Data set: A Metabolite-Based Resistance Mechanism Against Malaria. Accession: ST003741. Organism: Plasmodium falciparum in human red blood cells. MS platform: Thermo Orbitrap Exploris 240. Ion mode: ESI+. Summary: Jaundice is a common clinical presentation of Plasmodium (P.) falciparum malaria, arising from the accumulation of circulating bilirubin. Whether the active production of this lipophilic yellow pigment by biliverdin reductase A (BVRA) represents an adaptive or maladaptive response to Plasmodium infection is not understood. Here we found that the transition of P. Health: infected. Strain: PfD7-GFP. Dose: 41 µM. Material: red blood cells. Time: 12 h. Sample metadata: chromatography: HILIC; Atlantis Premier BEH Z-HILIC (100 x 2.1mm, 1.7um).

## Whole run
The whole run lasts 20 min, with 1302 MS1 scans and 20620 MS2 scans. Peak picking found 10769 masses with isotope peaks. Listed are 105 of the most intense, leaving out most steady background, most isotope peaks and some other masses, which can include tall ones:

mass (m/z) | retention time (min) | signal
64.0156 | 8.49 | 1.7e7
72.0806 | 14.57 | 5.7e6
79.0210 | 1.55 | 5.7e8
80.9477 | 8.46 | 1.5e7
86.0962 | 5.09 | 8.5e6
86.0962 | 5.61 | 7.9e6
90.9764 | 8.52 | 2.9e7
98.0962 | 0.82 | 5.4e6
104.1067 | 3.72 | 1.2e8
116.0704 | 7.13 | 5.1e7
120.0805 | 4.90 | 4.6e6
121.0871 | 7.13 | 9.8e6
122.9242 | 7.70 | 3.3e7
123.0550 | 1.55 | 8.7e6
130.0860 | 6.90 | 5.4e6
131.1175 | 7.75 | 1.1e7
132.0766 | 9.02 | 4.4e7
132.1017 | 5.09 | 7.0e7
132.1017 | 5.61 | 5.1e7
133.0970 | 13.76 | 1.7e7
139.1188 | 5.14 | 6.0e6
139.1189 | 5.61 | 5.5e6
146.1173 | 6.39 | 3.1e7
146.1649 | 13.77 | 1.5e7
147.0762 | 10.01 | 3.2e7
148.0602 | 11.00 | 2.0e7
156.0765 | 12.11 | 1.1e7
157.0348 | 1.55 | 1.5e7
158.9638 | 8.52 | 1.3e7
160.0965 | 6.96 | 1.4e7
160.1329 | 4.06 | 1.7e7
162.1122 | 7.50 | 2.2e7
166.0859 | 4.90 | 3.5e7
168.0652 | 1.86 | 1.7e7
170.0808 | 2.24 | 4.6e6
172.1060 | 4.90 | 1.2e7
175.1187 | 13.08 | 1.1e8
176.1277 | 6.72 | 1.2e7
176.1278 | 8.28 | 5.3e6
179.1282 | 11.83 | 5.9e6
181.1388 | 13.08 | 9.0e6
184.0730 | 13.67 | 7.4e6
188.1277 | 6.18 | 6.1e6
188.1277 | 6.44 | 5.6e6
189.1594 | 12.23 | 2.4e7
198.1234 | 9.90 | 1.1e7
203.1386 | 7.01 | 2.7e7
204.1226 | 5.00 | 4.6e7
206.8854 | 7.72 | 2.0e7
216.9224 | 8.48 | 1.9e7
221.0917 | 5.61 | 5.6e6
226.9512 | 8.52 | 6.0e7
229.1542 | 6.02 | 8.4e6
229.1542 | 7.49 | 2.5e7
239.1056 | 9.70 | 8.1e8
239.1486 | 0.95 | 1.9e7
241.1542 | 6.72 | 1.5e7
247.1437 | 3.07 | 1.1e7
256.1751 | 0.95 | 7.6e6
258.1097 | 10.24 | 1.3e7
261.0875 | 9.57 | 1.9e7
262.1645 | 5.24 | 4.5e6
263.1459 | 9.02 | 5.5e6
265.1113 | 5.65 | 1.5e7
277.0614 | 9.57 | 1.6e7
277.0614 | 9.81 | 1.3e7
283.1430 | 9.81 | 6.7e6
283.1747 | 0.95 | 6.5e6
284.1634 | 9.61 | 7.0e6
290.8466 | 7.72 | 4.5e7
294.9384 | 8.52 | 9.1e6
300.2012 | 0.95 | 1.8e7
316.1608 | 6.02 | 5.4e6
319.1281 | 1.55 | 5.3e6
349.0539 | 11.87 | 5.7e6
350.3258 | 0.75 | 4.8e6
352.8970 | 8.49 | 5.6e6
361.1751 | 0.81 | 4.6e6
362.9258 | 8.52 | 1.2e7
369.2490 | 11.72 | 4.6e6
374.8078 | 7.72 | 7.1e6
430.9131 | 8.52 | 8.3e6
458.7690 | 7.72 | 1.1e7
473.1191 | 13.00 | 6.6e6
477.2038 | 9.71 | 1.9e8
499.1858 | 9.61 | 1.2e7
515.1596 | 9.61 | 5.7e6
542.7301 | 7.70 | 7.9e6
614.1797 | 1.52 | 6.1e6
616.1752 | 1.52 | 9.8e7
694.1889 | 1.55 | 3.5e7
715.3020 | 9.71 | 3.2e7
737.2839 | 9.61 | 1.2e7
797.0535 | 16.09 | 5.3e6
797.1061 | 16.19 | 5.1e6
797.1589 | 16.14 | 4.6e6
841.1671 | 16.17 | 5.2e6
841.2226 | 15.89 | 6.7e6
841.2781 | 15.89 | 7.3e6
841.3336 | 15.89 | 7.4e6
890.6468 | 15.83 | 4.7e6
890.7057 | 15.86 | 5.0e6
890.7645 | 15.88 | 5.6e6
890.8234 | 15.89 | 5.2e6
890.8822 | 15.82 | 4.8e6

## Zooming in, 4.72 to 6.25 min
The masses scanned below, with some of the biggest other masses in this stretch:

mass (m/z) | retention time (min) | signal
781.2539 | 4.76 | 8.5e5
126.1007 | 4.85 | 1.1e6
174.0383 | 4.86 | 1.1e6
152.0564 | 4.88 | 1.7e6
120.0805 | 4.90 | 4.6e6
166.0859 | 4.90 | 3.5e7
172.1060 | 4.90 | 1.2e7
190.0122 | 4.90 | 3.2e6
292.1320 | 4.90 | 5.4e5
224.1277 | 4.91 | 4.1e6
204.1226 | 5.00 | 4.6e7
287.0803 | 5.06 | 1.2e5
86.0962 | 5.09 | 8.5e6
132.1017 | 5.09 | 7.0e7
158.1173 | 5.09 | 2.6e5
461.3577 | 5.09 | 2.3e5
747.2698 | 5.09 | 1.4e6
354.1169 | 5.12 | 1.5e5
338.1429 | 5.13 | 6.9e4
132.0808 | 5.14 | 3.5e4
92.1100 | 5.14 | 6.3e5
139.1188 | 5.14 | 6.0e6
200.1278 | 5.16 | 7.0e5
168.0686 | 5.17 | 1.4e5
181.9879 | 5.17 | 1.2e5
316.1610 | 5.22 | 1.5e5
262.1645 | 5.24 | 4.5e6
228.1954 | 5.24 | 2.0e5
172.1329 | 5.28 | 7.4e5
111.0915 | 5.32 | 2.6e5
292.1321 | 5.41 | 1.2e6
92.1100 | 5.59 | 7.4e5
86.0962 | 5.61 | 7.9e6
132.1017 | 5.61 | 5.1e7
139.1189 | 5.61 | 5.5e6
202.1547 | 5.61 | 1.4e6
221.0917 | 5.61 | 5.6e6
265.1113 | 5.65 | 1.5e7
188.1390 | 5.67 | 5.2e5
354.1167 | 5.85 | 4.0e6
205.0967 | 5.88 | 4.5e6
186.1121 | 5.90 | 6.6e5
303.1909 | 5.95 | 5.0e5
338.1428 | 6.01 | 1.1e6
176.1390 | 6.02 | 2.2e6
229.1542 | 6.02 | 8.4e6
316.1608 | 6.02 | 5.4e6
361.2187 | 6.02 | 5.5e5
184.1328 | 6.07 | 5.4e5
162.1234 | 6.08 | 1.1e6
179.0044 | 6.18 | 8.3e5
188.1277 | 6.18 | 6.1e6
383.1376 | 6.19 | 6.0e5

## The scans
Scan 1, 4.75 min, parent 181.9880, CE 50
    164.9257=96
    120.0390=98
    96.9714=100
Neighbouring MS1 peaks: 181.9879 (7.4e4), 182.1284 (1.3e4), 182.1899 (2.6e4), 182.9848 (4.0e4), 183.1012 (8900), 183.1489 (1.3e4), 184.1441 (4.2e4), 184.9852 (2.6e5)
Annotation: Likely inorganic or metal-containing ion. This scan alone may not settle the call.

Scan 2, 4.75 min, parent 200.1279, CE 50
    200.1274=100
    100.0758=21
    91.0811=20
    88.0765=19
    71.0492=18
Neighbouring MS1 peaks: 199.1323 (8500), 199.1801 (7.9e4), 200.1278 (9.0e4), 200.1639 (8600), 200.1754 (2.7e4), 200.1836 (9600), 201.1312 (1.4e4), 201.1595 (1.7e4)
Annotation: Composition C10H18NO3+; not identified further.
Ranked candidates for C10H17NO3 [M+H]+: 15% Boc-4-piperidone, CC(C)(C)OC(=O)N1CCC(=O)CC1 | 85% something else
Peak assignments: 200.1274 C10H18NO3+ (precursor) | 100.0758 C5H10NO+ (C5H8O2 lost) | 88.0765 C4H10NO+ (C6H8O2 lost) | 71.0492 C4H7O+ (C6H11NO2 lost)

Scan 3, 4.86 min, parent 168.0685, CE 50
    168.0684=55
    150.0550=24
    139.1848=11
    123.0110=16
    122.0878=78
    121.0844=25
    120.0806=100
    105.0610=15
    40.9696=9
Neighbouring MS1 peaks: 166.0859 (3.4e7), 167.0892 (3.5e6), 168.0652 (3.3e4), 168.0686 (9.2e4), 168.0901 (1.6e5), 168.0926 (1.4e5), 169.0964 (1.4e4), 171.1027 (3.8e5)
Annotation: Unassigned. The spectrum may be mixed.

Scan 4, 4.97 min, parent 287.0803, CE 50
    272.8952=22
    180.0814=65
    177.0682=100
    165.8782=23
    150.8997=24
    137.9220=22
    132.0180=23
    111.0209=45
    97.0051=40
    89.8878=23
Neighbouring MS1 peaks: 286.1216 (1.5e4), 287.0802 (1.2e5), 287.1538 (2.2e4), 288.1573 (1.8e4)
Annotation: Best ion formula, uncertain: C9H21O6P2+. This scan alone may not settle the call.

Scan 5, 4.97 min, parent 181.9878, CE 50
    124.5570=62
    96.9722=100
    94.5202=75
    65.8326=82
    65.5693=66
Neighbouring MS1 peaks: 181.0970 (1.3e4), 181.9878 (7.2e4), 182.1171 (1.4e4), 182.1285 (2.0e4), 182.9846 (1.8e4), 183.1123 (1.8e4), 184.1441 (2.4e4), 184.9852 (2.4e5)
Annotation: Likely inorganic or metal-containing ion. This scan alone may not settle the call.

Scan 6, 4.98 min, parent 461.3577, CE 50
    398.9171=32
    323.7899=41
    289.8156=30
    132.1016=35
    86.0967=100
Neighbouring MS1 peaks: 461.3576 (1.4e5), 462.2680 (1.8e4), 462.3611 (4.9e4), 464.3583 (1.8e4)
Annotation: Best ion formula, uncertain: C24H49N2O6+.
Peak assignments: 132.1016 C6H14NO2+ | 86.0967 C5H12N+

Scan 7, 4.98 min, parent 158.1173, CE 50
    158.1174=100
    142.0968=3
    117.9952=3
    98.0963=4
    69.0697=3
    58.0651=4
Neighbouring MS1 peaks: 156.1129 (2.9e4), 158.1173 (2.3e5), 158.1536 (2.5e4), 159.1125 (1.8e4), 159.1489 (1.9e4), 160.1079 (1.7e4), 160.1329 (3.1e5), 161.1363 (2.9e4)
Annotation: Likely formula C8H15NO2 ([M+H]+, ion C8H16NO2+).
Ranked candidates for C8H15NO2 [M+H]+: 37% methyl azepane-2-carboxylate, COC(=O)C1CCCCCN1 | 6% methyl (3S)-1-methylpiperidine-3-carboxylate, COC(=O)C1CCCN(C)C1 | 57% something else
Peak assignments: 158.1174 C8H16NO2+ (precursor) | 98.0963 C6H12N+ (C2H4O2 lost) | 69.0697 C5H9+ (C3H7NO2 lost) | 58.0651 C3H8N+ (C5H8O2 lost)

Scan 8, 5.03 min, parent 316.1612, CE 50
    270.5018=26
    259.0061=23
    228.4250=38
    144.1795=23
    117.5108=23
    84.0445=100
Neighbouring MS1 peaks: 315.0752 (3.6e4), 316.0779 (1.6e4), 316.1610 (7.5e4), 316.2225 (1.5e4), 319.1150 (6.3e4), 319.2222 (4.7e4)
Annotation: Best ion formula, uncertain: C12H22N5O5+. This scan alone may not settle the call. Much of the strong signal is not assigned to this ion.

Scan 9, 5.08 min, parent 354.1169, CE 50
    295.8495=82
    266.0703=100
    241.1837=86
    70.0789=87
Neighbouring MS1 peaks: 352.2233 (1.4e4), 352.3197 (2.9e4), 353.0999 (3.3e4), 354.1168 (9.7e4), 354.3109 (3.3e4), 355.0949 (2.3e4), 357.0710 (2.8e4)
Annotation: Best ion formula, uncertain: C12H21KN5O5+. Another ion of the same compound would help confirm this. Much of the strong signal is not assigned to this ion.

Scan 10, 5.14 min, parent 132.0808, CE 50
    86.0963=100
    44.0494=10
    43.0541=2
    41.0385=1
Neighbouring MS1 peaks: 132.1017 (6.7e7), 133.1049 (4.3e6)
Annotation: Best ion formula, uncertain: C9H10N+. Much of the strong signal is not assigned to this ion. The spectrum may be mixed.

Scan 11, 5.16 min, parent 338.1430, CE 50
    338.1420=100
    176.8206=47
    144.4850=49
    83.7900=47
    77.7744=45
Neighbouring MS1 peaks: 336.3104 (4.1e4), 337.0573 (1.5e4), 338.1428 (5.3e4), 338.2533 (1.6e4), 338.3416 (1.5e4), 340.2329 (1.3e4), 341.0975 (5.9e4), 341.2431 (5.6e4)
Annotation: Best ion formula, uncertain: C12H21N5NaO5+. Another ion of the same compound would help confirm this. Much of the strong signal is not assigned to this ion.

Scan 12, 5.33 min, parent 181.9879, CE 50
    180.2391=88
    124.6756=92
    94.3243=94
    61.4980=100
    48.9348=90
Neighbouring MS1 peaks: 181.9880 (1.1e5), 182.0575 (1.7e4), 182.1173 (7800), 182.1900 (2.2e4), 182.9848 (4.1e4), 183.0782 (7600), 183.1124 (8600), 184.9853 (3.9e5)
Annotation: Likely inorganic or metal-containing ion. This scan alone may not settle the call.

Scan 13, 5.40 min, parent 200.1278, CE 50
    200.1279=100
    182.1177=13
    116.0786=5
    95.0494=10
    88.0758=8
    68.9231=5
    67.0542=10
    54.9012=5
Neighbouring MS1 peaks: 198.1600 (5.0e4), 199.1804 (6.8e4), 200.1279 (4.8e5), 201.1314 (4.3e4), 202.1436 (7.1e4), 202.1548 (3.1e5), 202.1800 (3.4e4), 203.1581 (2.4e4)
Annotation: Composition C10H18NO3+; not identified further.
Peak assignments: 200.1279 C10H18NO3+ (precursor) | 182.1177 C10H16NO2+ (H2O lost) | 95.0494 C6H7O+ (C4H11NO2 lost) | 88.0758 C4H10NO+ (C6H8O2 lost) | 67.0542 C5H7+ (C5H11NO3 lost)

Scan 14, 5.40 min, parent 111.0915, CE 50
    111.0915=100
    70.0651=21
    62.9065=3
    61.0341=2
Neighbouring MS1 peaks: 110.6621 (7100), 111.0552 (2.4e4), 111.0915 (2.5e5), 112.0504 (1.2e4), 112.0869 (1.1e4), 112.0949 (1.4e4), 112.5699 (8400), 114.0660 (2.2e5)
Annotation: Composition C6H11N2+; not identified further.
Peak assignments: 111.0915 C6H11N2+ (precursor) | 70.0651 C4H8N+ (C2H3N lost)

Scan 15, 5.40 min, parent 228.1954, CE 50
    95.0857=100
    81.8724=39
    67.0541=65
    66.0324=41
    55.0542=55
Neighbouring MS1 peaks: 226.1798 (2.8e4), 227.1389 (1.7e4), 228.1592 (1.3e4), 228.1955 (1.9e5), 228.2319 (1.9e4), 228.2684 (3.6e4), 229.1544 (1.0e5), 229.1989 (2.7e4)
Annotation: Composition C13H26NO2+; not identified further.
Peak assignments: 95.0857 C7H11+ (C6H15NO2 lost) | 67.0541 C5H7+ (C8H19NO2 lost) | 55.0542 C4H7+ (C9H19NO2 lost)

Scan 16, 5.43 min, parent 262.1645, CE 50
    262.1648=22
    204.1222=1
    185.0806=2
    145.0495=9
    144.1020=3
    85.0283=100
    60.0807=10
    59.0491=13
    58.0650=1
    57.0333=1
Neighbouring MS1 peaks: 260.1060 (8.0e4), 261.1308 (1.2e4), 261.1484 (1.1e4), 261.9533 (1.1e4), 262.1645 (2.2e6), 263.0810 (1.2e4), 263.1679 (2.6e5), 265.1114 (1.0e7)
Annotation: Lipid: CAR 5:0;O (C12H23NO5, [M+H]+).
Peak assignments: 262.1648 C12H24NO5+ (precursor) | 145.0495 C6H9O4+ (C6H15NO lost) | 85.0283 C4H5O2+ (C8H19NO3 lost) | 60.0807 C3H10N+ | 59.0491 C3H7O+

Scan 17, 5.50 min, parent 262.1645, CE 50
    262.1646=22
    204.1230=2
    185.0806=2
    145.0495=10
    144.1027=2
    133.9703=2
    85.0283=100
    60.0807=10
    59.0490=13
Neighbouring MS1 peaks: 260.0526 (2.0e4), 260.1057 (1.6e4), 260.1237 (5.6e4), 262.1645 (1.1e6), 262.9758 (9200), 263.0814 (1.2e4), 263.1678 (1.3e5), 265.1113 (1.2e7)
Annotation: [M+H]+ of CAR 5:0;O, C12H23NO5 (rule-based lipid annotation).
Peak assignments: 262.1646 C12H24NO5+ (precursor) | 145.0495 C6H9O4+ (C6H15NO lost) | 85.0283 C4H5O2+ (C8H19NO3 lost) | 60.0807 C3H10N+ | 59.0490 C3H7O+

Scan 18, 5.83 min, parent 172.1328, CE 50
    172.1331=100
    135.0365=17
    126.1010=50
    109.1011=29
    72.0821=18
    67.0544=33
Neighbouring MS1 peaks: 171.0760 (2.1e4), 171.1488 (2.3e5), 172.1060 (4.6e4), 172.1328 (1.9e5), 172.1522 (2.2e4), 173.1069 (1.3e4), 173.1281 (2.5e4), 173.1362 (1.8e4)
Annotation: Composition C9H18NO2+; not identified further.

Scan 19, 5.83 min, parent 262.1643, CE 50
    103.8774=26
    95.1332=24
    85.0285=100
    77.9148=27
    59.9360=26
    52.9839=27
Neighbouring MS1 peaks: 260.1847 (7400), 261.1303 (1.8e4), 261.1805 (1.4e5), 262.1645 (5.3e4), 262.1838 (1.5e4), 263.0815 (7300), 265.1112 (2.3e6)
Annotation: Best ion formula, uncertain: C12H24NO5+. This scan alone may not settle the call. Much of the strong signal is not assigned to this ion.

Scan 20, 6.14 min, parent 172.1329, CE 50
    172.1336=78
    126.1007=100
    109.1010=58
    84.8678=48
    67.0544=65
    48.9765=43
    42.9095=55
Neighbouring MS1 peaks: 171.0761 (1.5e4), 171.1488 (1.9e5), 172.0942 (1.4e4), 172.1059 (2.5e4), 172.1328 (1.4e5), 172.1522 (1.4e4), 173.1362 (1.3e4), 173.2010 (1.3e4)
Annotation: Composition C9H18NO2+; not identified further. This scan alone may not settle the call. Much of the strong signal is not assigned to this ion.

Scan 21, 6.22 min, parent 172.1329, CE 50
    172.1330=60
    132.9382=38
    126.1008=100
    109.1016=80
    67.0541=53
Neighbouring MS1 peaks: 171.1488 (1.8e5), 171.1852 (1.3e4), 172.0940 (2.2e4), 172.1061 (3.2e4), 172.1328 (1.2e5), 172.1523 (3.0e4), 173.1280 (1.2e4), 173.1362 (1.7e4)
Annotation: Composition C9H18NO2+; not identified further.

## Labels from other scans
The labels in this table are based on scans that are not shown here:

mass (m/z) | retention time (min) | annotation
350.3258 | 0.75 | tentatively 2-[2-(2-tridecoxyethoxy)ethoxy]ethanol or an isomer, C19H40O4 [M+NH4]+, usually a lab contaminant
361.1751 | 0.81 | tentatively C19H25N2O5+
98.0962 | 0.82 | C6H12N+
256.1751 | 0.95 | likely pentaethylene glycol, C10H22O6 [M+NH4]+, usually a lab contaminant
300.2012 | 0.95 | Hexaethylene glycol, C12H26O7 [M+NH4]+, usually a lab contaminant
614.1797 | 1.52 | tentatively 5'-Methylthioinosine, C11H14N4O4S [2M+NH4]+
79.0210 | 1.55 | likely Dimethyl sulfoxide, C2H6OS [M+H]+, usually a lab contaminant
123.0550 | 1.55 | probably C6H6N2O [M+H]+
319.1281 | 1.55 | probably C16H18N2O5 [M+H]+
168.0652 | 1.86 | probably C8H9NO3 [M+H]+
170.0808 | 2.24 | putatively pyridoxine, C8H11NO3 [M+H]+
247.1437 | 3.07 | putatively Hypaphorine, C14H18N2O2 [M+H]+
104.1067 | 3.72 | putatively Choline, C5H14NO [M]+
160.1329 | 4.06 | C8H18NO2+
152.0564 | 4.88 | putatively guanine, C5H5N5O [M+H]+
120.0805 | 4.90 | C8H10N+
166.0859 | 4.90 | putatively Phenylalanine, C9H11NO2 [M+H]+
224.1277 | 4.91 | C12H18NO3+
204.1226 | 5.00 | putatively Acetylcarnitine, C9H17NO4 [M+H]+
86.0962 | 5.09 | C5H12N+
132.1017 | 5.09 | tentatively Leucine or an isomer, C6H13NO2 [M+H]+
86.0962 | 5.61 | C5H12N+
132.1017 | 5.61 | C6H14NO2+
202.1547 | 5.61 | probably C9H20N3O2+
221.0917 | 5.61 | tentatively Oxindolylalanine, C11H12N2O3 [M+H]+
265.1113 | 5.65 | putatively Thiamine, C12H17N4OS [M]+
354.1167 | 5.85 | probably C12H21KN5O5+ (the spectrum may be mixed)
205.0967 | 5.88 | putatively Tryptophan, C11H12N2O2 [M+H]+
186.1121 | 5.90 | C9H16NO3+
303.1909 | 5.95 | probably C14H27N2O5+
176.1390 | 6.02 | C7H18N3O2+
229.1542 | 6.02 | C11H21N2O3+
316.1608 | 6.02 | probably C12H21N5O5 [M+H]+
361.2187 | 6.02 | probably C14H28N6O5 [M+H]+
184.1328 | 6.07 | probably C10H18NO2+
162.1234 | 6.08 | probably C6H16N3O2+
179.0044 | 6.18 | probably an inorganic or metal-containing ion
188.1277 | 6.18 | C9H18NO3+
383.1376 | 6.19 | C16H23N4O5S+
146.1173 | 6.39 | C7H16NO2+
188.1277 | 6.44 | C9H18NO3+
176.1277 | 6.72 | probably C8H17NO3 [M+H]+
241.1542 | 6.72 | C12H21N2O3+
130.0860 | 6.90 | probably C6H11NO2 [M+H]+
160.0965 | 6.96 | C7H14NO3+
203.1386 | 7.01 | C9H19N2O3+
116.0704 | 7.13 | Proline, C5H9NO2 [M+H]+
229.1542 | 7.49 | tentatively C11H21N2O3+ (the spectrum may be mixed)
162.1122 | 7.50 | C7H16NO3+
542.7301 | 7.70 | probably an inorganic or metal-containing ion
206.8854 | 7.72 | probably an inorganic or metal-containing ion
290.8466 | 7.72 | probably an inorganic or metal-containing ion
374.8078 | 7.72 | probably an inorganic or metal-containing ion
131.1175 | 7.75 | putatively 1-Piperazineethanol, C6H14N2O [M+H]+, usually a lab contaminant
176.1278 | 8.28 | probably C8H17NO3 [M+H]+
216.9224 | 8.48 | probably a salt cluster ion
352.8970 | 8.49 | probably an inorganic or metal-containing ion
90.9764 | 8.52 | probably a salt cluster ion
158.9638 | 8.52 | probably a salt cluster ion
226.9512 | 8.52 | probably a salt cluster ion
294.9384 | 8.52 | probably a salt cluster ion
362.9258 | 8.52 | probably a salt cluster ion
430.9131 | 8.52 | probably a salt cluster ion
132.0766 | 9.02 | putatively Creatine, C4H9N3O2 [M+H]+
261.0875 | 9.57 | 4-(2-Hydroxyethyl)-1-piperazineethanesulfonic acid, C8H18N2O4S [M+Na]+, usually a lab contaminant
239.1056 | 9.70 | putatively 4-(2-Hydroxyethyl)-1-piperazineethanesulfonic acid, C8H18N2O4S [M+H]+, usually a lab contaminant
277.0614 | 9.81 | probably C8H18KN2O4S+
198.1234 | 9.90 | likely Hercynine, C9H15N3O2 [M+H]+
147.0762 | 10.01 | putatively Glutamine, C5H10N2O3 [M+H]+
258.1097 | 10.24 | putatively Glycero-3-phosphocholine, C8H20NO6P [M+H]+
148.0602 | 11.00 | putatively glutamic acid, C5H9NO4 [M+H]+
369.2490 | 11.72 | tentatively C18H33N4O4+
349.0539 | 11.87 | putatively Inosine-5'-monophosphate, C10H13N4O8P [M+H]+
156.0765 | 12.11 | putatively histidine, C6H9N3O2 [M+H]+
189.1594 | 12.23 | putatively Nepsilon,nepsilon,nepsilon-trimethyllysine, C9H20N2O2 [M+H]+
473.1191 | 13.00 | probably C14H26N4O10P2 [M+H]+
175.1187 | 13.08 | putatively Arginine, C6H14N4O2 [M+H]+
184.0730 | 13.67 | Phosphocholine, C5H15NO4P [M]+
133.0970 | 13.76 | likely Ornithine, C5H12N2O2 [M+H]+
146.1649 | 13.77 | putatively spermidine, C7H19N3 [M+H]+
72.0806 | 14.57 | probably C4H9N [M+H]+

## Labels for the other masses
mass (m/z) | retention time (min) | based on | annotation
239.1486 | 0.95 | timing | probably [M+H]+ of the molecule that gives 256.1751 (likely pentaethylene glycol), usually a lab contaminant
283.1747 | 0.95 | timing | probably [M+H]+ of the molecule that gives 300.2012 (Hexaethylene glycol), usually a lab contaminant
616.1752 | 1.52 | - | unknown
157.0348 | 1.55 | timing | probably [2M+H]+ of the molecule that gives 79.0210 (likely Dimethyl sulfoxide), usually a lab contaminant
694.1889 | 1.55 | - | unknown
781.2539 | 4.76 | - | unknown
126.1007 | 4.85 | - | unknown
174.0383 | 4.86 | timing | probably [M+Na]+ of the molecule that gives 152.0564 (putatively guanine)
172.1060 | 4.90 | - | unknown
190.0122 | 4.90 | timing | probably [M+K]+ of the molecule that gives 152.0564 (putatively guanine)
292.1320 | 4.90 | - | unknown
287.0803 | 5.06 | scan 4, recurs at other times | tentatively C9H21O6P2+ (perhaps background, or a peak's tail)
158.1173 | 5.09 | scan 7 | probably C8H15NO2 [M+H]+
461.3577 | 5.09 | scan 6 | tentatively C24H49N2O6+
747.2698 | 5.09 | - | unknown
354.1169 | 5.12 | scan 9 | tentatively C12H21KN5O5+ (the spectrum may be mixed)
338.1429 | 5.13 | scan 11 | tentatively C12H21N5NaO5+ (the spectrum may be mixed)
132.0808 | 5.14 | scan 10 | tentatively C9H10N+ (the spectrum may be mixed)
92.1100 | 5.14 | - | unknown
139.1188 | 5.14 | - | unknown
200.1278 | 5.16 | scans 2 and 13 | C10H18NO3+
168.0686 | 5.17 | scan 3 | unknown
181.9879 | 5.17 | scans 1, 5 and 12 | probably an inorganic or metal-containing ion
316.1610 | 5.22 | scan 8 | tentatively C12H22N5O5+ (the spectrum may be mixed)
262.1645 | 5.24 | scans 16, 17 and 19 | CAR 5:0;O, C12H23NO5 [M+H]+
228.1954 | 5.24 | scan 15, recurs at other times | C13H26NO2+ (perhaps background, or a peak's tail)
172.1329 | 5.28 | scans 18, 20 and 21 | probably C9H18NO2+
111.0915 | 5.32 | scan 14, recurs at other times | C6H11N2+ (perhaps background, or a peak's tail)
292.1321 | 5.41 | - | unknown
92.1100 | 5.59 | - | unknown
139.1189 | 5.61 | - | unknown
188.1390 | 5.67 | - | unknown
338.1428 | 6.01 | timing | probably [M+Na]+ of the molecule that gives 316.1608 (C12H21N5O5)
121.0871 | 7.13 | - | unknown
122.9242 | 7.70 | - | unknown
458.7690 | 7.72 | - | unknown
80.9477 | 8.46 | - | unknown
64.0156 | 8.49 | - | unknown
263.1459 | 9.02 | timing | probably [2M+H]+ of the molecule that gives 132.0766 (putatively Creatine)
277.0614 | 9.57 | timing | probably [M+K]+ of the molecule that gives 261.0875 (C8H18N2O4S), usually a lab contaminant
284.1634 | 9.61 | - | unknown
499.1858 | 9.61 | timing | probably [2M+Na]+ of the molecule that gives 261.0875 (C8H18N2O4S), usually a lab contaminant
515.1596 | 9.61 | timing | probably [2M+K]+ of the molecule that gives 261.0875 (C8H18N2O4S), usually a lab contaminant
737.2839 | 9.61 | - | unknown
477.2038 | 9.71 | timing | probably [2M+H]+ of the molecule that gives 239.1056 (C8H18N2O4S), usually a lab contaminant
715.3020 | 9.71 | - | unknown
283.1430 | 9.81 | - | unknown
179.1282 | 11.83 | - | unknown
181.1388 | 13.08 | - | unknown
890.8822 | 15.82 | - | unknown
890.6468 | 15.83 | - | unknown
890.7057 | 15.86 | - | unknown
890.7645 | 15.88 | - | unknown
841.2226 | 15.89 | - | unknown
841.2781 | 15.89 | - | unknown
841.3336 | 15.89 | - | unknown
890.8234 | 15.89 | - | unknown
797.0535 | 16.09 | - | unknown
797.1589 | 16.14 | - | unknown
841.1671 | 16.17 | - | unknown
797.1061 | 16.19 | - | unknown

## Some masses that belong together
- At 0.95 min, 2 masses probably come from one molecule, Hexaethylene glycol (C12H26O7), usually a lab contaminant: 300.2012 [M+NH4]+ and 283.1747 [M+H]+.
- At 0.95 min, 2 masses probably come from one molecule, likely pentaethylene glycol (C10H22O6), usually a lab contaminant: 256.1751 [M+NH4]+ and 239.1486 [M+H]+.
- At 1.55 min, 2 masses probably come from one molecule, likely Dimethyl sulfoxide (C2H6OS), usually a lab contaminant: 79.0210 [M+H]+ and 157.0348 [2M+H]+.
- At 4.88 min, 3 masses probably come from one molecule, putatively guanine (C5H5N5O): 152.0564 [M+H]+, 174.0383 [M+Na]+ and 190.0122 [M+K]+.
- At 6.02 min, 2 masses probably come from one molecule, C12H21N5O5: 316.1608 [M+H]+ and 338.1428 [M+Na]+.
- At 9.02 min, 2 masses probably come from one molecule, putatively Creatine (C4H9N3O2): 132.0766 [M+H]+ and 263.1459 [2M+H]+.
- At 9.57 min, 4 masses probably come from one molecule, 4-(2-Hydroxyethyl)-1-piperazineethanesulfonic acid (C8H18N2O4S), usually a lab contaminant: 261.0875 [M+Na]+, 277.0614 [M+K]+, 499.1858 [2M+Na]+ and 515.1596 [2M+K]+.
- At 9.70 min, 2 masses probably come from one molecule, putatively 4-(2-Hydroxyethyl)-1-piperazineethanesulfonic acid (C8H18N2O4S), usually a lab contaminant: 239.1056 [M+H]+ and 477.2038 [2M+H]+.